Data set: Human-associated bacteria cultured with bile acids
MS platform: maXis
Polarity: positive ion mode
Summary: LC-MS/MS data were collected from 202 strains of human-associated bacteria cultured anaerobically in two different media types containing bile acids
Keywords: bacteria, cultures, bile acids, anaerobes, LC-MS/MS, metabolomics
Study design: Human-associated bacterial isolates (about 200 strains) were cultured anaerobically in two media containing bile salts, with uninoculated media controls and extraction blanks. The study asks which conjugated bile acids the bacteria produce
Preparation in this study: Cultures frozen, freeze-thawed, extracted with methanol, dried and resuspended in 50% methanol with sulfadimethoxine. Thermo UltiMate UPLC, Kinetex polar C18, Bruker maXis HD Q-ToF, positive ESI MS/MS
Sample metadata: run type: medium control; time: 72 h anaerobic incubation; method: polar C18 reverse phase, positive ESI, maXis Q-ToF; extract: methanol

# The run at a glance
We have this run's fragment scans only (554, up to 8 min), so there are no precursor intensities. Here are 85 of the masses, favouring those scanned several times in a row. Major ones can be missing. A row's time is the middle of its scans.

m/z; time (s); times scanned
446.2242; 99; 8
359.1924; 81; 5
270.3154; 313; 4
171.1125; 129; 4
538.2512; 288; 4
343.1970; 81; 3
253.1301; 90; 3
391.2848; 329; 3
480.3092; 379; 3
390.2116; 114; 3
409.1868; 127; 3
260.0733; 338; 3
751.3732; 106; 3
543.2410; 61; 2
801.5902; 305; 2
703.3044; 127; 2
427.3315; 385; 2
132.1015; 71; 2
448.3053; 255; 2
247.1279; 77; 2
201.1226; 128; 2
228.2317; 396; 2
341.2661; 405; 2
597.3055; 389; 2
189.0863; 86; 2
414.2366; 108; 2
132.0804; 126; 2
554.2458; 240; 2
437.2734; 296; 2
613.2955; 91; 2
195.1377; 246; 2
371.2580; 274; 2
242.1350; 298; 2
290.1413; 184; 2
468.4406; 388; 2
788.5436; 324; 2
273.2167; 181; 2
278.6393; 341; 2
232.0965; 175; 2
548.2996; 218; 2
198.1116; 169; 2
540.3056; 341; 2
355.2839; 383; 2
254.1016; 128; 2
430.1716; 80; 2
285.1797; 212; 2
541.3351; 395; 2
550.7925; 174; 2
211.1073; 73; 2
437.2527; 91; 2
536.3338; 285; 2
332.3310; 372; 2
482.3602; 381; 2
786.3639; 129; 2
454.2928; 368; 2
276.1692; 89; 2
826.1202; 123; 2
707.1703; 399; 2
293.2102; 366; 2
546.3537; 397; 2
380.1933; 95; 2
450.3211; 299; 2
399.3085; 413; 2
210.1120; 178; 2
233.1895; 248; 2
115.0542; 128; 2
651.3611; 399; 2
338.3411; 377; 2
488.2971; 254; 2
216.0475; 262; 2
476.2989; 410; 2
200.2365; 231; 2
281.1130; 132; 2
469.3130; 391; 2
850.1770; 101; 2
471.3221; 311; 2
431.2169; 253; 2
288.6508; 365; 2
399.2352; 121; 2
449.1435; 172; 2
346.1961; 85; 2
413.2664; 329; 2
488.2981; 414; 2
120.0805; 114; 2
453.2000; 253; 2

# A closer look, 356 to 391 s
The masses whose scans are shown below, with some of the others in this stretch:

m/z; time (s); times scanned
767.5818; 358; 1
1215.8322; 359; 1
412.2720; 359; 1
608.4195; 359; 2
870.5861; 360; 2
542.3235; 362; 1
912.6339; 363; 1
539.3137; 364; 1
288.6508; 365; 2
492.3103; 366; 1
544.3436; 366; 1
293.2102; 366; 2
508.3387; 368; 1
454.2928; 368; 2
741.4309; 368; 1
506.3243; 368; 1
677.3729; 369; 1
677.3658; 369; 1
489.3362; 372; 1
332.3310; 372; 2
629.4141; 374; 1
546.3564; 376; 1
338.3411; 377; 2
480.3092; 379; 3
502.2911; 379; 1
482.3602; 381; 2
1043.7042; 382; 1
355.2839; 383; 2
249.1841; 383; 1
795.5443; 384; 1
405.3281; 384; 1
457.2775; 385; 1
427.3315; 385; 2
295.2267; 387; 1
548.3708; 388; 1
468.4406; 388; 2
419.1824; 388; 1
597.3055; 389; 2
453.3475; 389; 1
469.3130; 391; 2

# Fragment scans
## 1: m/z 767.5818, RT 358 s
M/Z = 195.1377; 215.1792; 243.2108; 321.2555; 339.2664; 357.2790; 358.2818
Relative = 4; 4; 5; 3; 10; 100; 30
Ion C48H79O7+, likely [M+H]+ of C48H78O7; structure open.
Possible structures for C48H78O7 [M+H]+ (probability):
- CC(CCC(=O)OC1CCC2(C)C(C1)CC(O)C1C2CCC2(C)C(C(C)CCC(=O)O)CCC12)C1CCC2C3C(O)CC4CC(O)CCC4(C)C3CCC12C 12%
- CC(CCC(=O)OC1CCC2(C)C(CCC3C2CC(O)C2(C)C(C(C)CCC(=O)O)CCC32)C1)C1CCC2C3CCC4CC(O)CCC4(C)C3CC(O)C12C 8%
- CC(CCC(=O)O)C1CCC2C3C(O)CC4CC(OC(=O)CCC(C)C5CCC6C7CCC8CC(O)CCC8(C)C7CC(O)C56C)CCC4(C)C3CCC12C 3%
- CC(CCC(=O)OC1CCC2(C)C(C1)CC(O)C1C2CCC2(C)C(C(C)CCC(=O)O)CCC12)C1CCC2C3CC(O)C4CC(O)CCC4(C)C3CCC12C 3%
- CC(CCC(=O)OC1CC2CC(O)CCC2(C)C2CCC3(C)C(C(C)CCC(=O)O)CCC3C12)C1CCC2C3C(O)CC4CC(O)CCC4(C)C3CCC12C 3%
- other 71%
Assigned peaks:
- 195.1377 C12H19O2+
- 243.2108 C18H27+
- 339.2664 C24H35O+
- 357.2790 C24H37O2+

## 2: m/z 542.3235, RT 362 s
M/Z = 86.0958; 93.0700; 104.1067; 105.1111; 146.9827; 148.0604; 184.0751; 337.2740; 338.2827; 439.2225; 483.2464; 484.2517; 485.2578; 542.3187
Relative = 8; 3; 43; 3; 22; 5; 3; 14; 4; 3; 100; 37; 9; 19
Ion C26H50NNaO7P+, likely [M+Na]+ of C26H50NO7P; structure open.
Assigned peaks:
- 86.0958 C5H12N+
- 104.1067 C5H14NO+
- 148.0604 C5H10NO4+
- 337.2740 C21H37O3+
- 483.2464 C23H41NaO7P+ (loss of C3H9N)
- 542.3187 C26H50NNaO7P+ (precursor)

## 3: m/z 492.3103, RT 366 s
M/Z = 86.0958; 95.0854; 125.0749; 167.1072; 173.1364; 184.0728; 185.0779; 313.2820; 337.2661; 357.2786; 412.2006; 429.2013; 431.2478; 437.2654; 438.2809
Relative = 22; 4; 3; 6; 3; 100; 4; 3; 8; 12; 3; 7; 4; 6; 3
Tentative composition C24H47NO7P+. This scan alone may not settle the call.
Assigned peaks:
- 86.0958 C5H12N+
- 95.0854 C7H11+
- 167.1072 C10H15O2+
- 184.0728 C5H15NO4P+
- 437.2654 C21H42O7P+ (loss of C3H5N)

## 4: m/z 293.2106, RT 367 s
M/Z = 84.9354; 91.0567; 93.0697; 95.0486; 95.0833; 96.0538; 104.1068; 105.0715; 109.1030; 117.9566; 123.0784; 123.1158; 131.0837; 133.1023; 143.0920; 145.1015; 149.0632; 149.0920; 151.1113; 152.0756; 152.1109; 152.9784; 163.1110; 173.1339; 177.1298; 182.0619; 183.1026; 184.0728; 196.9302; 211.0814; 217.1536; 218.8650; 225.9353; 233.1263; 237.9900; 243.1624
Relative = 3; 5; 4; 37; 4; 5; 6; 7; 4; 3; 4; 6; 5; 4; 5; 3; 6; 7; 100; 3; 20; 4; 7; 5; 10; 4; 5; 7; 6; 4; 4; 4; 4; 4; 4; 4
The ion is C18H29O3+.
Assigned peaks:
- 93.0697 C7H9+
- 95.0486 C6H7O+
- 123.1158 C9H15+
- 151.1113 C10H15O+
- 163.1110 C11H15O+

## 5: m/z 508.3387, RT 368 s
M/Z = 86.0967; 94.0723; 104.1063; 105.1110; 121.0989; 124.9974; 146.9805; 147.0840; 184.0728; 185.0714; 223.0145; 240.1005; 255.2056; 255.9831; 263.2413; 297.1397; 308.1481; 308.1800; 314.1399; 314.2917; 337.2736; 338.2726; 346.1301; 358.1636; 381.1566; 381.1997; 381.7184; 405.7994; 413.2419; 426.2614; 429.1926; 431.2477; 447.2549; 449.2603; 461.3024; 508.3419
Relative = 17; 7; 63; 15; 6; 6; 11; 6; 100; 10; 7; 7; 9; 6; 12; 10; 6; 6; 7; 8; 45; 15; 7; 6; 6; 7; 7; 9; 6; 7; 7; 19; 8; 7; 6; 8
Likely the lipid LPC 17:1 (C25H50NO7P, [M+H]+).
Assigned peaks:
- 86.0967 C5H12N+
- 104.1063 C5H14NO+
- 184.0728 C5H15NO4P+
- 337.2736 C21H37O3+
- 426.2614 C19H41NO7P+ (loss of C6H10)
- 461.3024 C24H46O6P+ (loss of CH5NO)
- 508.3419 C25H51NO7P+ (precursor)

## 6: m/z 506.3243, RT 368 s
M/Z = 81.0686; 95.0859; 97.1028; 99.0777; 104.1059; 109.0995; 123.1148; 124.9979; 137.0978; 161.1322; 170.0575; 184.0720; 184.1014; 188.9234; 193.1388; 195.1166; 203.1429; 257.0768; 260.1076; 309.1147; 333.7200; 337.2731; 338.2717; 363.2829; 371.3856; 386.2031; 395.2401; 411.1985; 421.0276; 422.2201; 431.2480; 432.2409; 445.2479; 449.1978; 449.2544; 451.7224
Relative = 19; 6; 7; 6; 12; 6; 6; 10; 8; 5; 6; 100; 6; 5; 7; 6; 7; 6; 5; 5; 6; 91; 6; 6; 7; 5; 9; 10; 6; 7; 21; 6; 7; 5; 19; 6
Fragments are those of a lysophosphatidylcholine. Mass fits LPC 17:2, C25H48NO7P, as [M+H]+. The chain is known only by its carbons and double bonds.
Assigned peaks:
- 95.0859 C7H11+
- 104.1059 C5H14NO+
- 161.1322 C12H17+
- 170.0575 C4H13NO4P+
- 184.0720 C5H15NO4P+
- 195.1166 C15H15+
- 203.1429 C14H19O+
- 257.0768 C8H18O7P+
- 337.2731 C21H37O3+

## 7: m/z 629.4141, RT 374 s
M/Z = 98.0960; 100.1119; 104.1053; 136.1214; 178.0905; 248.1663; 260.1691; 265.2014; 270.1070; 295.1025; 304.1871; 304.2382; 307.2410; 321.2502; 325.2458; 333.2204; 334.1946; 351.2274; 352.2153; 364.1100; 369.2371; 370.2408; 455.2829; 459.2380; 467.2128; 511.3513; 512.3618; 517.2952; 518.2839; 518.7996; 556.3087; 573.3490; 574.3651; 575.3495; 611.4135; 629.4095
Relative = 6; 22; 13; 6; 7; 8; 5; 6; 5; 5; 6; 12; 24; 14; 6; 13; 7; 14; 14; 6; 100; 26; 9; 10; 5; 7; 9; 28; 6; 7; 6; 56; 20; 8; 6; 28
Precursor loses C4H8 to 573.3490. Small ions: 100.1119 C6H14N+, 98.0960 C6H12N+. No confident formula. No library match.

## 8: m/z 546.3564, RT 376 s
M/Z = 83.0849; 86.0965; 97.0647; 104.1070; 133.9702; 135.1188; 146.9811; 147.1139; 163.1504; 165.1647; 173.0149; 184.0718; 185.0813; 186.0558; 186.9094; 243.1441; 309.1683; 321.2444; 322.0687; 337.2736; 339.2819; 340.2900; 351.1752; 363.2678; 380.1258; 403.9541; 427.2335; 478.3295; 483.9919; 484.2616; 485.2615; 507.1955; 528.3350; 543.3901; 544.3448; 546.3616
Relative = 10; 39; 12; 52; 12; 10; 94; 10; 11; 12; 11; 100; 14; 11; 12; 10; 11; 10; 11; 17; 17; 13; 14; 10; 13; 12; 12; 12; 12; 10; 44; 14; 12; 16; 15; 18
Tentative composition C28H53NO7P+. This scan alone may not settle the call.

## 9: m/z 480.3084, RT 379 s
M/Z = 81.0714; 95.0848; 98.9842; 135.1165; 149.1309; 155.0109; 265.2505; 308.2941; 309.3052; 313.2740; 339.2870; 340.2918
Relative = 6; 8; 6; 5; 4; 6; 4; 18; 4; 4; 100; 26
LPE 18:1, C23H46NO7P, [M+H]+; lysophosphatidylethanolamine by its class-specific fragments.
Assigned peaks:
- 95.0848 C7H11+
- 98.9842 H4O4P+
- 135.1165 C10H15+
- 155.0109 C3H8O5P+
- 308.2941 C20H38NO+

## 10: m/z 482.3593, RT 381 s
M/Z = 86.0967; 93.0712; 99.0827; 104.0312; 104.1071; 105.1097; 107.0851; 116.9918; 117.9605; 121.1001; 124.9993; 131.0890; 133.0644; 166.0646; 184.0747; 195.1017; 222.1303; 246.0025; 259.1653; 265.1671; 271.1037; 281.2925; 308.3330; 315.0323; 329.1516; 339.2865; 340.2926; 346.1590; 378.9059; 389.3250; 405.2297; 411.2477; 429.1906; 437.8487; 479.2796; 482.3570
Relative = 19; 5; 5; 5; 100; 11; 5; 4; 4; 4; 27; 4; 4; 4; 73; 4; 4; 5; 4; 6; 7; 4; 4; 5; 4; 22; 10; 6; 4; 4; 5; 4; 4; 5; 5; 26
A weak lead: LPC O-16:0, C24H52NO6P, [M+H]+.
Assigned peaks:
- 86.0967 C5H12N+
- 104.1071 C5H14NO+
- 107.0851 C8H11+
- 124.9993 C2H6O4P+
- 133.0644 C9H9O+
- 482.3570 C24H53NO6P+ (precursor)

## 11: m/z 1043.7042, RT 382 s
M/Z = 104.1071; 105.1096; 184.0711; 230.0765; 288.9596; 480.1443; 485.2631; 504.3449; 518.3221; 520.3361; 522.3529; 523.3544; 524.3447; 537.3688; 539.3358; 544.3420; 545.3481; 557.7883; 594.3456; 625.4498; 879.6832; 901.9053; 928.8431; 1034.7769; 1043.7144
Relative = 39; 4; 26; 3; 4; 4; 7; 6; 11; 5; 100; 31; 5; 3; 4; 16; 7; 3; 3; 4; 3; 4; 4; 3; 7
The ion is C52H105N2O14P2+. Some main peaks are unassigned, so the spectrum may be mixed.

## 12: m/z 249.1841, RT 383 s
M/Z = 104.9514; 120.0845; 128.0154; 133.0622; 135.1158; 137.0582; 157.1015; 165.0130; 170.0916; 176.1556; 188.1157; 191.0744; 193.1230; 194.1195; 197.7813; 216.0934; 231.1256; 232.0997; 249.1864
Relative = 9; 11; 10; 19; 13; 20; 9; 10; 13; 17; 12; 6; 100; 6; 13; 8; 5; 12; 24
The ion is C16H25O2+. This scan alone may not settle the call.

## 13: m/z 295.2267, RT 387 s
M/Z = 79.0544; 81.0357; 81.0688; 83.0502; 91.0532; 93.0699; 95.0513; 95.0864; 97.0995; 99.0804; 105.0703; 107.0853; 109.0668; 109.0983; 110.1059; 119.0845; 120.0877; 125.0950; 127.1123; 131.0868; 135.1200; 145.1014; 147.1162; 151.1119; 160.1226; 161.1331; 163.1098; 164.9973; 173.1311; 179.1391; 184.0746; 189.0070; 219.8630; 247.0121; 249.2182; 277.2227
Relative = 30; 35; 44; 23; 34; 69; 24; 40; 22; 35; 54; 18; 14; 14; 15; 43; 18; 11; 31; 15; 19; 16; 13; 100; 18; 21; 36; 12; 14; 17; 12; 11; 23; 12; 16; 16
The ion is C18H31O3+.
Assigned peaks:
- 79.0544 C6H7+
- 81.0688 C6H9+
- 91.0532 C7H7+
- 93.0699 C7H9+
- 99.0804 C6H11O+
- 105.0703 C8H9+
- 107.0853 C8H11+
- 119.0845 C9H11+
- 125.0950 C8H13O+
- 127.1123 C8H15O+
- 145.1014 C11H13+
- 147.1162 C11H15+
- 151.1119 C10H15O+
- 161.1331 C12H17+

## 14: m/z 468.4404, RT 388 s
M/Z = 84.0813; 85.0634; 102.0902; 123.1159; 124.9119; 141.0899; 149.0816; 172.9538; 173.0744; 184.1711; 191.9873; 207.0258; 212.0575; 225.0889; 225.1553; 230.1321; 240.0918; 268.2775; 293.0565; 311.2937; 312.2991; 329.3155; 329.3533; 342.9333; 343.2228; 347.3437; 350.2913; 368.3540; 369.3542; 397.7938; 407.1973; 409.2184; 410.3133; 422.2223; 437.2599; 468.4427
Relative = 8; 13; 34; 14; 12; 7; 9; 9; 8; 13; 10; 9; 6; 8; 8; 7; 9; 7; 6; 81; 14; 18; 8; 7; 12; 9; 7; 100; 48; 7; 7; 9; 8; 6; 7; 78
Tentative composition C29H58NO3+.

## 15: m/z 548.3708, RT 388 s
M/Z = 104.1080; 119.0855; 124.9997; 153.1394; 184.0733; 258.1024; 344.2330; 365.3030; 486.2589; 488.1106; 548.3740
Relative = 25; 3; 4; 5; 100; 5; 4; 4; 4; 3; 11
Lipid: LPC 20:2 (C28H54NO7P, [M+H]+).
Assigned peaks:
- 184.0733 C5H15NO4P+
- 365.3030 C23H41O3+
- 548.3740 C28H55NO7P+ (precursor)

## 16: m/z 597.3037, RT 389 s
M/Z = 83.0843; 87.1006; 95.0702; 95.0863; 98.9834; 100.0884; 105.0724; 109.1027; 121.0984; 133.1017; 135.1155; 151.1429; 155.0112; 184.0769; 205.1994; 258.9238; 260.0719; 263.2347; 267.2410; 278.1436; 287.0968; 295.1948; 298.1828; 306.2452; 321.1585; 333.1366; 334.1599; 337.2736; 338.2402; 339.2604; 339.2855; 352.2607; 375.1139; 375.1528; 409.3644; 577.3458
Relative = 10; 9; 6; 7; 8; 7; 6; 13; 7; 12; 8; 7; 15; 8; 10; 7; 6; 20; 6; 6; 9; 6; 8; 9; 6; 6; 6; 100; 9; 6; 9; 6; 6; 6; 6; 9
A weak lead: LPI 18:2, C27H49O12P, [M+H]+.
Assigned peaks:
- 98.9834 H4O4P+
- 133.1017 C10H13+
- 135.1155 C10H15+
- 337.2736 C21H37O3+

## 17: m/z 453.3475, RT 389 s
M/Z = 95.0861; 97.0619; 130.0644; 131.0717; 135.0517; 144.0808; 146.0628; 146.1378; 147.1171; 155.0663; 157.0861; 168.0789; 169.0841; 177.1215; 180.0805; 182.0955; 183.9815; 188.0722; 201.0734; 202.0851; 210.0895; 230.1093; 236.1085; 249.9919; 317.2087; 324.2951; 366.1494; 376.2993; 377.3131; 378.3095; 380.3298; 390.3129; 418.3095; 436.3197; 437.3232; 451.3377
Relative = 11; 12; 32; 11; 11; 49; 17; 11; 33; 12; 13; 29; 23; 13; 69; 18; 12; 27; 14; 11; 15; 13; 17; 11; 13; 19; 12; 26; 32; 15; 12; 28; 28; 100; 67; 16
Tentative composition C29H45N2O2+.

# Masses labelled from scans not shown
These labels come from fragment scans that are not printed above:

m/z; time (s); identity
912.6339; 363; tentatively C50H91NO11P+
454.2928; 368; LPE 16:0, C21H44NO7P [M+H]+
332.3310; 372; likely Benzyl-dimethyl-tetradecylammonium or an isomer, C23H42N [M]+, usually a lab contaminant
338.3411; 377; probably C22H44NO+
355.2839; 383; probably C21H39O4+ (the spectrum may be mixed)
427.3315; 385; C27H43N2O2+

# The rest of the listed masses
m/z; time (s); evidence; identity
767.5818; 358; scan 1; probably C48H78O7 [M+H]+
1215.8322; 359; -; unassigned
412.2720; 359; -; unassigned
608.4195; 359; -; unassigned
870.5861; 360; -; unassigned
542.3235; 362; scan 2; probably C26H50NO7P [M+Na]+
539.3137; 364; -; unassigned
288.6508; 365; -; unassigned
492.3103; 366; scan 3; tentatively C24H47NO7P+
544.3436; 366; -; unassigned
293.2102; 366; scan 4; C18H29O3+
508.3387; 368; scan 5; likely LPC 17:1, C25H50NO7P [M+H]+
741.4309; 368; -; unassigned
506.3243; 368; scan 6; LPC 17:2, C25H48NO7P [M+H]+
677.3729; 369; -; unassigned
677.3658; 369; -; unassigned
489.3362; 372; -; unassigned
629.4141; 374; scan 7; unassigned
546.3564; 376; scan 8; tentatively C28H53NO7P+
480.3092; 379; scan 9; LPE 18:1, C23H46NO7P [M+H]+
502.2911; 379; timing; probably [M+Na]+ of the molecule that gives 480.3092 (LPE 18:1)
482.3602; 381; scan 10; tentatively LPC O-16:0, C24H52NO6P [M+H]+
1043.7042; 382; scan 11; probably C52H105N2O14P2+ (the spectrum may be mixed)
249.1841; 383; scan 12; probably C16H25O2+
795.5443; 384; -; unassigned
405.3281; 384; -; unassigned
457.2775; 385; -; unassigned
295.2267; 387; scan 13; C18H31O3+
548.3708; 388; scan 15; LPC 20:2, C28H54NO7P [M+H]+
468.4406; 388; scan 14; tentatively C29H58NO3+
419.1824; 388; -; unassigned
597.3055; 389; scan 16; tentatively LPI 18:2, C27H49O12P [M+H]+
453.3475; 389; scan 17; tentatively C29H45N2O2+
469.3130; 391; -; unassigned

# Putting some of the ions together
- At 379 s, 2 masses probably come from one molecule, LPE 18:1 (C23H46NO7P): 480.3092 [M+H]+ and 502.2911 [M+Na]+.